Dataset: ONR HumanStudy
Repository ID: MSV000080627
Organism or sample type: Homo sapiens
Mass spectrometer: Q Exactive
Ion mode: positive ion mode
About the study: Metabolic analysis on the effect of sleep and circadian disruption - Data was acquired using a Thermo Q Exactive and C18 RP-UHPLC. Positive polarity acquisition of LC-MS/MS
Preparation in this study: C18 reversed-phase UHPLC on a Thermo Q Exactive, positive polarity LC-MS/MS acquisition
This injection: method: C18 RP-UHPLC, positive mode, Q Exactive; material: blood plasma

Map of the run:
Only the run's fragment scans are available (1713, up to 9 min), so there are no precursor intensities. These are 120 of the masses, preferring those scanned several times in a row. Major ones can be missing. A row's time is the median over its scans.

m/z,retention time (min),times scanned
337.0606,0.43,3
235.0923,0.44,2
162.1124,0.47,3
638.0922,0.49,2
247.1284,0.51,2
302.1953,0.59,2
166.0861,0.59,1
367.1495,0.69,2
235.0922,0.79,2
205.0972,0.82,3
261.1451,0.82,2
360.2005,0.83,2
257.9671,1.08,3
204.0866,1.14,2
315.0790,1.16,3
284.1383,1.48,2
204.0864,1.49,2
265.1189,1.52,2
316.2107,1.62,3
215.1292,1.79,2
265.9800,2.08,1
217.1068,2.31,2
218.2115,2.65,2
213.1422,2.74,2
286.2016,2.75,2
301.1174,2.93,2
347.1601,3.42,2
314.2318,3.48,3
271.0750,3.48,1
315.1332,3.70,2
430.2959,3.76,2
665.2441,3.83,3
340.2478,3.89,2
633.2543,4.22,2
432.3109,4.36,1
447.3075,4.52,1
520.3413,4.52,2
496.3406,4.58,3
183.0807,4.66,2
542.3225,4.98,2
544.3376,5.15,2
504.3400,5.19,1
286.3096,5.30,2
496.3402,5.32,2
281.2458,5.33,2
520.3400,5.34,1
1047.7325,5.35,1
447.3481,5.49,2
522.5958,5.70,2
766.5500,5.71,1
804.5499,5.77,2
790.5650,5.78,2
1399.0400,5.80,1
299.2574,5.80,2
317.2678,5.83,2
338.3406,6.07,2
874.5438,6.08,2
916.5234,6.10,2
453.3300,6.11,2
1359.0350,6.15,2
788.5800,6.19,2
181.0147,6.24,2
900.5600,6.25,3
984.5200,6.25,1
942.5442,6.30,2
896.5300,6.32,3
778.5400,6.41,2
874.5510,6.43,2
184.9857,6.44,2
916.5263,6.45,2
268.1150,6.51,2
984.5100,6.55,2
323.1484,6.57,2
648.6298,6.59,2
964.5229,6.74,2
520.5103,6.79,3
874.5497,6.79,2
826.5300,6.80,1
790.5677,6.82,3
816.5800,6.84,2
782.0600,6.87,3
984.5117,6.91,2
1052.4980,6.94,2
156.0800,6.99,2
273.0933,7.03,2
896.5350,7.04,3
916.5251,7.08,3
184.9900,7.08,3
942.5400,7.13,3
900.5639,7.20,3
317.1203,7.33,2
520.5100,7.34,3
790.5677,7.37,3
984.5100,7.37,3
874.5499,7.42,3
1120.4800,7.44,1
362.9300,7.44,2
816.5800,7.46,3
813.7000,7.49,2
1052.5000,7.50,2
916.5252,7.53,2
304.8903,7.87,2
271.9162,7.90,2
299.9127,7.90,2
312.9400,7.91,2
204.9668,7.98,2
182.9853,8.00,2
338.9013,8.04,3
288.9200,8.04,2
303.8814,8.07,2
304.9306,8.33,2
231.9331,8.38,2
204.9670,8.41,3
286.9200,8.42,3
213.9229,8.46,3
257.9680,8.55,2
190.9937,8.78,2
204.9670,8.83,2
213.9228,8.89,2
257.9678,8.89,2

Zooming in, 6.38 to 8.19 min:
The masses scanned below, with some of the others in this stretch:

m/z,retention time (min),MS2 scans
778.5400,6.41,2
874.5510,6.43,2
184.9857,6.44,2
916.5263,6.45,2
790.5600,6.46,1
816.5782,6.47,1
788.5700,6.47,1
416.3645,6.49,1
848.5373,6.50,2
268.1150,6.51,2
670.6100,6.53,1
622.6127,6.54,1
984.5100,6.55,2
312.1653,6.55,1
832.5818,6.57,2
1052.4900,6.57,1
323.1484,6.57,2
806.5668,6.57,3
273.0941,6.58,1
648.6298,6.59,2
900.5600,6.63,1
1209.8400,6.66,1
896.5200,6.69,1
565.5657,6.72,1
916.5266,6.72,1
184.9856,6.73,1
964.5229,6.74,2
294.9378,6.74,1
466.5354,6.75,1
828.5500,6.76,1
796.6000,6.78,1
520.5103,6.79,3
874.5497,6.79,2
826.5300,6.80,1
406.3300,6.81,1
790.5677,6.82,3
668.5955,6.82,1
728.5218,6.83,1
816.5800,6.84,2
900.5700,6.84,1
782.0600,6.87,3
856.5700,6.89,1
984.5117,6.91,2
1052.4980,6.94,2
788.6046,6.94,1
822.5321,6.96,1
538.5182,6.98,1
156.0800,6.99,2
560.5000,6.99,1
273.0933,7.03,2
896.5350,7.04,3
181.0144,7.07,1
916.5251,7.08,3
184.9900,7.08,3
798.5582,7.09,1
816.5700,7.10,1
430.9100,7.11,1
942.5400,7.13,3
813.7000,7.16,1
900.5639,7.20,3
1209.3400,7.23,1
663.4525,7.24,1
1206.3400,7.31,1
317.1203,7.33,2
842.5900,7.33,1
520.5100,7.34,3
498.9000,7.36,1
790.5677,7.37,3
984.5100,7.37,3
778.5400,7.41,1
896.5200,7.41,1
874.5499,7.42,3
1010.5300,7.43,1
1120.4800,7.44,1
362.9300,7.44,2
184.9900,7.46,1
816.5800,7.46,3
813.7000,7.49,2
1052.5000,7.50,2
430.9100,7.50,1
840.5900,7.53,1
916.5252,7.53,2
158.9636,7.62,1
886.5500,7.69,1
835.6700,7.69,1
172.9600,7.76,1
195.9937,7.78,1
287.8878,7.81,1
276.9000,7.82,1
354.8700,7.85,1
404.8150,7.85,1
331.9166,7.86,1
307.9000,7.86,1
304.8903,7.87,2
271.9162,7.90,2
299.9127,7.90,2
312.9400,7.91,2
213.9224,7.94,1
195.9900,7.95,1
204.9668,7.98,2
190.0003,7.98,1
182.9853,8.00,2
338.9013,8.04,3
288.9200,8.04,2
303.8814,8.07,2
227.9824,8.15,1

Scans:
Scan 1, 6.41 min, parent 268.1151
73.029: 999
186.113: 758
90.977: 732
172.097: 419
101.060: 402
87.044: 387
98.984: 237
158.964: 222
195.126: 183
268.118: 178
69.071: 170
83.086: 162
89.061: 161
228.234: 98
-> Fragments with one fitting formula: 89.061 C4H9O2+, 87.044 C4H7O2+, 83.086 C6H11+, 73.029 C3H5O2+, 69.071 C5H9+. Often a marker: 89.061 (polyethylene glycol unit); isomers are possible.

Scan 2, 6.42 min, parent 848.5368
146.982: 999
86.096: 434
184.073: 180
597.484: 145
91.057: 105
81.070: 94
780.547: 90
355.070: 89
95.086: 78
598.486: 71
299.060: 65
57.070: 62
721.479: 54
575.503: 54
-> Tentative composition C45H80NNaO10P+. Another ion of the same compound would help confirm this.

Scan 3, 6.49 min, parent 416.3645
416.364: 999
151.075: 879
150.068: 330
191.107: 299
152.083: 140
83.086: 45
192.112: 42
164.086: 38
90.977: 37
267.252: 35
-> Formula candidates: C24H51NO2P+ 0.12. Fragments with one fitting formula: 83.086 C6H11+.

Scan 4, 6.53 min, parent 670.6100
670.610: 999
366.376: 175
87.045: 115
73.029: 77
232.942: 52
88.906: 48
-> Ion formula C42H81NNaO3+; adduct and structure open. Another ion of the same compound would help confirm this.

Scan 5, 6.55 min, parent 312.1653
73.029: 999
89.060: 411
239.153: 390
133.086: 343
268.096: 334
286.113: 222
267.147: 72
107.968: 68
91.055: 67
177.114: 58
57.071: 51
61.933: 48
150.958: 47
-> Likely formula C12H22O8 ([M+NH4]+, ion C12H26NO8+).
Structure candidates for C12H22O8 [M+NH4]+, most likely first: O=COCCOCCOCCOCCOCCOC=O (in silico) 0.16; O=C(O)CCOCCOCCOCCOCCC(=O)O 0.05; other 0.79

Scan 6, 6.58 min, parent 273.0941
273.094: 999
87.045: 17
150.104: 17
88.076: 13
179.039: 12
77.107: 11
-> Tentative composition C10H18NaO7+. Another ion of the same compound would help confirm this.

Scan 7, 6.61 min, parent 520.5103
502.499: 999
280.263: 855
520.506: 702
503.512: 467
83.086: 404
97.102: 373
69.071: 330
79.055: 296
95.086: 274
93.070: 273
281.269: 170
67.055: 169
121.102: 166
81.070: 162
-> Ion formula C34H66NO2+; adduct and structure open. A better scan would help confirm this.

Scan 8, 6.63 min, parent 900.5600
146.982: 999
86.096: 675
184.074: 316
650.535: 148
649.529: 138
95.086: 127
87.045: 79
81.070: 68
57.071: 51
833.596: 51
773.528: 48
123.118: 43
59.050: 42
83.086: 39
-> Fragments with one fitting formula: 95.086 C7H11+, 87.045 C4H7O2+, 86.096 C5H12N+, 81.070 C6H9+, 57.071 C4H9+.

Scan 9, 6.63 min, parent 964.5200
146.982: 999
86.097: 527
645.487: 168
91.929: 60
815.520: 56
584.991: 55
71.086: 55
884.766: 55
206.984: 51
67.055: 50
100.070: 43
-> Fragments with one fitting formula: 86.097 C5H12N+, 71.086 C5H11+. Often a marker: 86.097 (leucine or isoleucine immonium); isomers are possible.

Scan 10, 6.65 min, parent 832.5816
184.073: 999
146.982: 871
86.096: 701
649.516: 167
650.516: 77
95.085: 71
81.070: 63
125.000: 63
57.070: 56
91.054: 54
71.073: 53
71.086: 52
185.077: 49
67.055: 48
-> Tentative composition C46H84NNaO8P+. Likely class: Glycerophospholipids.

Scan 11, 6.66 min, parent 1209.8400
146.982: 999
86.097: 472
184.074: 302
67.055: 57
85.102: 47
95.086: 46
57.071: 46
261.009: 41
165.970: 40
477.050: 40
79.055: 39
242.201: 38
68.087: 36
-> Fragments with one fitting formula: 86.097 C5H12N+, 67.055 C5H7+.

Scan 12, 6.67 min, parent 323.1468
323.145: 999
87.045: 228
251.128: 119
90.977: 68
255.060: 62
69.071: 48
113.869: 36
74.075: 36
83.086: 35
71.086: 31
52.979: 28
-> Fragments with one fitting formula: 87.045 C4H7O2+, 83.086 C6H11+, 71.086 C5H11+, 69.071 C5H9+.

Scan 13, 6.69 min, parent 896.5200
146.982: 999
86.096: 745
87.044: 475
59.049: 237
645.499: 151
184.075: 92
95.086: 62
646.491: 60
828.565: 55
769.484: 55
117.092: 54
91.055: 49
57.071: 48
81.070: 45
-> Fragments with one fitting formula: 95.086 C7H11+, 87.044 C4H7O2+, 86.096 C5H12N+, 59.049 C3H7O+.

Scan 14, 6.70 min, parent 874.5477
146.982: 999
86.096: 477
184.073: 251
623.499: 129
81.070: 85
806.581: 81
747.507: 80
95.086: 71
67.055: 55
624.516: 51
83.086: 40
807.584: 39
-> Fragments with one fitting formula: 95.086 C7H11+, 86.096 C5H12N+, 81.070 C6H9+, 67.055 C5H7+.

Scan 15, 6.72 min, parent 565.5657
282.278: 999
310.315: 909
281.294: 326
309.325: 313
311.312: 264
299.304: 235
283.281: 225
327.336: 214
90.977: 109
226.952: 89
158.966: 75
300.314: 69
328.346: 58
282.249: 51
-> Likely N-[2-(hexadecanoylamino)ethyl]octadecanamide, CCCCCCCCCCCCCCCCCC(=O)NCCNC(=O)CCCCCCCCCCCCCCC or a close isomer (C36H72N2O2, [M+H]+).

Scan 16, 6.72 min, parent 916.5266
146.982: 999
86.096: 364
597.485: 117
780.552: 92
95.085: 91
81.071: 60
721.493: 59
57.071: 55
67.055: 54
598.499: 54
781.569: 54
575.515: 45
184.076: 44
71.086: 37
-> Fragments with one fitting formula: 95.085 C7H11+, 86.096 C5H12N+, 81.071 C6H9+, 67.055 C5H7+, 57.071 C4H9+.

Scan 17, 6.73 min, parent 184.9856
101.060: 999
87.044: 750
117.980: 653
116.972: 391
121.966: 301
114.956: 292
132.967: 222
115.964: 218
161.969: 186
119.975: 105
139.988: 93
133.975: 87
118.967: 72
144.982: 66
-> Reads as inorganic or metal-containing ion.

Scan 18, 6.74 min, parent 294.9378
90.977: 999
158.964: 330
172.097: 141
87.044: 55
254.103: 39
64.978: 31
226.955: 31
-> Reads as salt cluster ion.

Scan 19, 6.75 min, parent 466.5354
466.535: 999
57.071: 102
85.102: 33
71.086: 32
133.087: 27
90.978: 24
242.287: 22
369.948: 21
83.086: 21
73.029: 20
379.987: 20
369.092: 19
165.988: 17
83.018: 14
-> Tentative composition C32H68N+.

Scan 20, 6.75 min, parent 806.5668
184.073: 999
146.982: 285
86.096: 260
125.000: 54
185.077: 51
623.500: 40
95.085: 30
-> Tentative composition C44H82NNaO8P+.

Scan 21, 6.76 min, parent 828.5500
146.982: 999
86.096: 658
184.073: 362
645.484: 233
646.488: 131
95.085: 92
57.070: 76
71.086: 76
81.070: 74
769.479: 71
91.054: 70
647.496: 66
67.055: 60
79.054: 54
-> Likely formula C46H80NO8P ([M+Na]+, ion C46H80NNaO8P+).

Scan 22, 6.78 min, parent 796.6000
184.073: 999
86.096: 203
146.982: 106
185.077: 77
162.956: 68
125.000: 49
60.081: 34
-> Tentatively the lipid PC O-38:5 (C46H84NO7P, [M+H]+). The selected precursor is its M+2 isotope peak.

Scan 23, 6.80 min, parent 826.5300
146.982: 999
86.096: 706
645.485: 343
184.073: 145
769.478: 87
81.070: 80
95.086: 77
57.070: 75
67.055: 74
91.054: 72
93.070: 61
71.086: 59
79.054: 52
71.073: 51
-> Fragments with one fitting formula: 95.086 C7H11+, 86.096 C5H12N+, 81.070 C6H9+, 67.055 C5H7+, 57.070 C4H9+.

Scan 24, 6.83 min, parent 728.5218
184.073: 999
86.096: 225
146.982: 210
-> Tentative composition C38H76NNaO8P+. Likely class: Glycerophospholipids.

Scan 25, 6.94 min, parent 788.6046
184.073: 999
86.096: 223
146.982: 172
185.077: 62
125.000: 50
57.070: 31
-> Tentative composition C44H85NO8P+. The selected precursor is its M+2 isotope peak.

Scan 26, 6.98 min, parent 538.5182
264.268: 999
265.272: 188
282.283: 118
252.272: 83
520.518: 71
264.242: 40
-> Likely formula C34H67NO3 ([M+H]+, ion C34H68NO3+). A better scan would help confirm this.
Structure candidates for C34H67NO3 [M+H]+, most likely first: 2-(hexadecanoylamino)ethyl hexadecanoate, CCCCCCCCCCCCCCCC(=O)NCCOC(=O)CCCCCCCCCCCCCCC 0.20; N-hexadecanoyl-N-(2-hydroxyethyl)hexadecanamide, CCCCCCCCCCCCCCCC(=O)N(CCO)C(=O)CCCCCCCCCCCCCCC 0.05; other 0.75

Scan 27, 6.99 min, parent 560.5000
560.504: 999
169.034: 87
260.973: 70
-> Comes out with scan 26, and together they fit one molecule, C34H67NO3, as [M+H]+ there and [M+Na]+ here. That would make the ion C34H67NNaO3+.

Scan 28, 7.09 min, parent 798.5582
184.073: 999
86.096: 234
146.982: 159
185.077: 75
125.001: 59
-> Likely formula C44H80NO9P ([M+H]+, ion C44H81NO9P+). A better scan would help confirm this.

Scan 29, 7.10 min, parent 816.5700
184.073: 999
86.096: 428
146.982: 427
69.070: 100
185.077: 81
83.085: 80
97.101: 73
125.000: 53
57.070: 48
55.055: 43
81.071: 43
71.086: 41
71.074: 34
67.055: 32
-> Likely the lipid PC 36:3;O2 (C44H82NO10P, [M+H]+).

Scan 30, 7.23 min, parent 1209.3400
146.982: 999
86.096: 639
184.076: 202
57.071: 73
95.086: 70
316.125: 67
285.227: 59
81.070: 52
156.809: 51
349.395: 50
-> Fragments with one fitting formula: 95.086 C7H11+, 86.096 C5H12N+, 81.070 C6H9+, 57.071 C4H9+.

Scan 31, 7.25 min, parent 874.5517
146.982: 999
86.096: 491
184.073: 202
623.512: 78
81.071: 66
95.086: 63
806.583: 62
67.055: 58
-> Fragments with one fitting formula: 95.086 C7H11+, 86.096 C5H12N+, 81.071 C6H9+, 67.055 C5H7+.

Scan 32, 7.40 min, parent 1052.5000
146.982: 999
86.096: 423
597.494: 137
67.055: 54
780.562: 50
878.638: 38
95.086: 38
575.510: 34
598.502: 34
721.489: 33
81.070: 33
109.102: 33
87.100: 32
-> Fragments with one fitting formula: 86.096 C5H12N+, 67.055 C5H7+. Often a marker: 86.096 (leucine or isoleucine immonium); isomers are possible.

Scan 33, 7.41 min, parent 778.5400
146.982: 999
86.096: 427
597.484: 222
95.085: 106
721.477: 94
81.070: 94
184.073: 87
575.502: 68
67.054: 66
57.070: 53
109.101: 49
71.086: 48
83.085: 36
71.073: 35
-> Tentative composition C44H77NO8P+. Another ion of the same compound would help confirm this. Much of the strong signal is not assigned to this ion.

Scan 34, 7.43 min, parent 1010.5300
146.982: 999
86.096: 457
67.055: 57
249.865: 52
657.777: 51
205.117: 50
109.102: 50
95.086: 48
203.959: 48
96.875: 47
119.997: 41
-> Fragments with one fitting formula: 86.096 C5H12N+, 67.055 C5H7+. Often a marker: 86.096 (leucine or isoleucine immonium); isomers are possible.

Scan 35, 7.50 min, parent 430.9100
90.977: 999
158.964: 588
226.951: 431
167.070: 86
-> Reads as salt cluster ion.

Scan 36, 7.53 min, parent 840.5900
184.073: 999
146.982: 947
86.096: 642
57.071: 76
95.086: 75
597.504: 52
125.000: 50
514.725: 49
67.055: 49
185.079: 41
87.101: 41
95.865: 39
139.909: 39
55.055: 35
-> Tentative composition C48H84NNaO7P+. A better scan would help confirm this.

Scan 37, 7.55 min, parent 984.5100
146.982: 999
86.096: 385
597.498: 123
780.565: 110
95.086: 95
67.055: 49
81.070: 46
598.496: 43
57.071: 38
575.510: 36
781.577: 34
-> Fragments with one fitting formula: 95.086 C7H11+, 86.096 C5H12N+. Often a marker: 86.096 (leucine or isoleucine immonium); isomers are possible.

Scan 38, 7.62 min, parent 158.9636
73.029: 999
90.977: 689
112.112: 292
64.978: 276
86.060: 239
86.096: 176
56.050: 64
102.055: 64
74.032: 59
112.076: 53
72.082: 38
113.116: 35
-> No annotation.

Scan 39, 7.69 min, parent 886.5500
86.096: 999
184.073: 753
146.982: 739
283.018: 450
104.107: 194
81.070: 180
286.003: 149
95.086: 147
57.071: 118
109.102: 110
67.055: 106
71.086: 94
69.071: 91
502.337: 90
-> Fragments with one fitting formula: 104.107 C5H14NO+, 95.086 C7H11+, 86.096 C5H12N+, 81.070 C6H9+, 57.071 C4H9+. Often a marker: 104.107 (choline); isomers are possible.

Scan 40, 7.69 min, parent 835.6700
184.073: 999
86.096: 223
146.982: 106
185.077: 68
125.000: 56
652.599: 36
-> Tentative composition C47H93N2NaO6P+.

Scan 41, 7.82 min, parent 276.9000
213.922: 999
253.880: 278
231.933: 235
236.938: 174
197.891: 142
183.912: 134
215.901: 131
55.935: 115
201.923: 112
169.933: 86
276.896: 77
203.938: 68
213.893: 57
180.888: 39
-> Reads as inorganic or metal-containing ion.

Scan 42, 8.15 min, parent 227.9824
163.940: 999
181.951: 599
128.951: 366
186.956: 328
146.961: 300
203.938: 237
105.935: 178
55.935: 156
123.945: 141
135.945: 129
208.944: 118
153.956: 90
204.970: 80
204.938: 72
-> Reads as inorganic or metal-containing ion.

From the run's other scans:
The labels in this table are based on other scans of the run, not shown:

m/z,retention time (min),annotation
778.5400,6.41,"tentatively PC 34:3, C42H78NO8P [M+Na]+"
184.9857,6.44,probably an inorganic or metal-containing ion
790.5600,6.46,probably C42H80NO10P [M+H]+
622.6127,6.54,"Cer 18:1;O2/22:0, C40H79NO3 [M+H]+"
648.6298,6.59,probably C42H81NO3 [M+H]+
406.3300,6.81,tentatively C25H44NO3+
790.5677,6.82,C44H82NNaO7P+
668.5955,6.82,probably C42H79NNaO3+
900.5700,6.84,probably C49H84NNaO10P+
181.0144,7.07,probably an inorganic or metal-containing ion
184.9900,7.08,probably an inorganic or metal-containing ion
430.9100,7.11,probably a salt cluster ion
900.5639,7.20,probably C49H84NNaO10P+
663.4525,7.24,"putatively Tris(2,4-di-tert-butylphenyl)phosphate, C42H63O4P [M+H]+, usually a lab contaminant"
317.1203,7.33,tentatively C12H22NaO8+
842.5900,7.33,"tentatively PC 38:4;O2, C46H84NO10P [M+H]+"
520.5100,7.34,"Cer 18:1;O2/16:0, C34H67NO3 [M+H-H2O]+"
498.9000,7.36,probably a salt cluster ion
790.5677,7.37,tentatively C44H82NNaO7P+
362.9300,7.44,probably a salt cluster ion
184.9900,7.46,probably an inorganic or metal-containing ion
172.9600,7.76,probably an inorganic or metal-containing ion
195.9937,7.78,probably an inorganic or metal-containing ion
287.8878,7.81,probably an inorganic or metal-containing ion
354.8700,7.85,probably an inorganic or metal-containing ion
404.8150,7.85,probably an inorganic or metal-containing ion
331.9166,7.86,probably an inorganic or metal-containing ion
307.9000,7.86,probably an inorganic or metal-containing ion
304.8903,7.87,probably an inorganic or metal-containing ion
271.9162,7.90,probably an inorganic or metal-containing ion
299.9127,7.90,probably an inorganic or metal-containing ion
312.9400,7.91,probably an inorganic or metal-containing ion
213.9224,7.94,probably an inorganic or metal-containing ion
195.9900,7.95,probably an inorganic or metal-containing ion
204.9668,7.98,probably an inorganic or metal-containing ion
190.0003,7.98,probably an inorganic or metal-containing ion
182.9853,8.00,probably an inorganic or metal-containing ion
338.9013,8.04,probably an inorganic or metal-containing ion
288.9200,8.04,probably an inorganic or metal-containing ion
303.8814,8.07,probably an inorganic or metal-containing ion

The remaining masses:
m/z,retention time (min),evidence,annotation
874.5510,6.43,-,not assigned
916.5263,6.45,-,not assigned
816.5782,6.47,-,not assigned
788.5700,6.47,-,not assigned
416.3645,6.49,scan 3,not assigned
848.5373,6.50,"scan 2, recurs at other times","tentatively C45H80NNaO10P+ (perhaps background, or a peak's tail)"
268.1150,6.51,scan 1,not assigned
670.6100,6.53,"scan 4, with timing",probably [M+Na]+ of the molecule that gives 648.6298 (C42H81NO3)
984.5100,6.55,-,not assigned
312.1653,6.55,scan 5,probably C12H22O8 [M+NH4]+
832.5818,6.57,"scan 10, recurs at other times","tentatively C46H84NNaO8P+ (perhaps background, or a peak's tail)"
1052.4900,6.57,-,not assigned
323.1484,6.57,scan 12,not assigned
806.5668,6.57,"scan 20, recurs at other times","tentatively C44H82NNaO8P+ (perhaps background, or a peak's tail)"
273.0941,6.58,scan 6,tentatively C10H18NaO7+
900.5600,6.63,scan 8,not assigned
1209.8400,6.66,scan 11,not assigned
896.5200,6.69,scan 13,not assigned
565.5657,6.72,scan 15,"likely N-[2-(hexadecanoylamino)ethyl]octadecanamide or an isomer, C36H72N2O2 [M+H]+, usually a lab contaminant"
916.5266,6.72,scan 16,not assigned
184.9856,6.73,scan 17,probably an inorganic or metal-containing ion
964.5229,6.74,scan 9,not assigned
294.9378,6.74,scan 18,probably a salt cluster ion
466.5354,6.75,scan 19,tentatively C32H68N+
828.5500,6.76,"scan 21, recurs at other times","probably C46H80NO8P [M+Na]+ (perhaps background, or a peak's tail)"
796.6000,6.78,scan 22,perhaps an isotope peak of C46H85NO7P+
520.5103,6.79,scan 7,probably C34H66NO2+
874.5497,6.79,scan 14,not assigned
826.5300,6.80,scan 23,not assigned
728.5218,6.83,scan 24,tentatively C38H76NNaO8P+
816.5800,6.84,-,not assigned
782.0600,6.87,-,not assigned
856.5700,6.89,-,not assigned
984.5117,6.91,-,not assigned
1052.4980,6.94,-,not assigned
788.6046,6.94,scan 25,perhaps an isotope peak of C44H85NO8P+
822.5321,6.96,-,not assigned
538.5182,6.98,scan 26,probably C34H67NO3 [M+H]+
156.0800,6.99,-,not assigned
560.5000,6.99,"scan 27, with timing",probably [M+Na]+ of the molecule that gives 538.5182 (C34H67NO3)
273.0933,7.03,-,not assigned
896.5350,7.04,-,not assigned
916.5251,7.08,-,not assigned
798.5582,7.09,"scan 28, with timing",probably [M+H-H2O]+ of the molecule that gives 816.5700 (likely PC 36:3;O2)
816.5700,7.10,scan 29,"likely PC 36:3;O2, C44H82NO10P [M+H]+"
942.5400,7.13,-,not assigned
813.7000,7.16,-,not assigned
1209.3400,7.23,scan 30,not assigned
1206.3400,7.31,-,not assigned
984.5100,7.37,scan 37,not assigned
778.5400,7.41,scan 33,tentatively C44H77NO8P+ (the spectrum may be mixed)
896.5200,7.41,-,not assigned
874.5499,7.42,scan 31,not assigned
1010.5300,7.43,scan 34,not assigned
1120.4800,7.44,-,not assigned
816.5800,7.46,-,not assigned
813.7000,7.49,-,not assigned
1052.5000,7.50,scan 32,not assigned
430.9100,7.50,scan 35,probably a salt cluster ion
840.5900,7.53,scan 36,tentatively C48H84NNaO7P+
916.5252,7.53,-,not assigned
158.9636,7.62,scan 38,not assigned
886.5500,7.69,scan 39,not assigned
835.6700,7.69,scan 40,tentatively C47H93N2NaO6P+
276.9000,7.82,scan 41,probably an inorganic or metal-containing ion
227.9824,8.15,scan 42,probably an inorganic or metal-containing ion

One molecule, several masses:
- At 6.59 min, 2 masses probably come from one molecule, C42H81NO3: 648.6298 [M+H]+ and 670.6100 [M+Na]+.
- At 6.98 min, 2 masses probably come from one molecule, C34H67NO3: 538.5182 [M+H]+ and 560.5000 [M+Na]+.
- At 7.10 min, 2 masses probably come from one molecule, likely PC 36:3;O2 (C44H82NO10P): 816.5700 [M+H]+ and 798.5582 [M+H-H2O]+.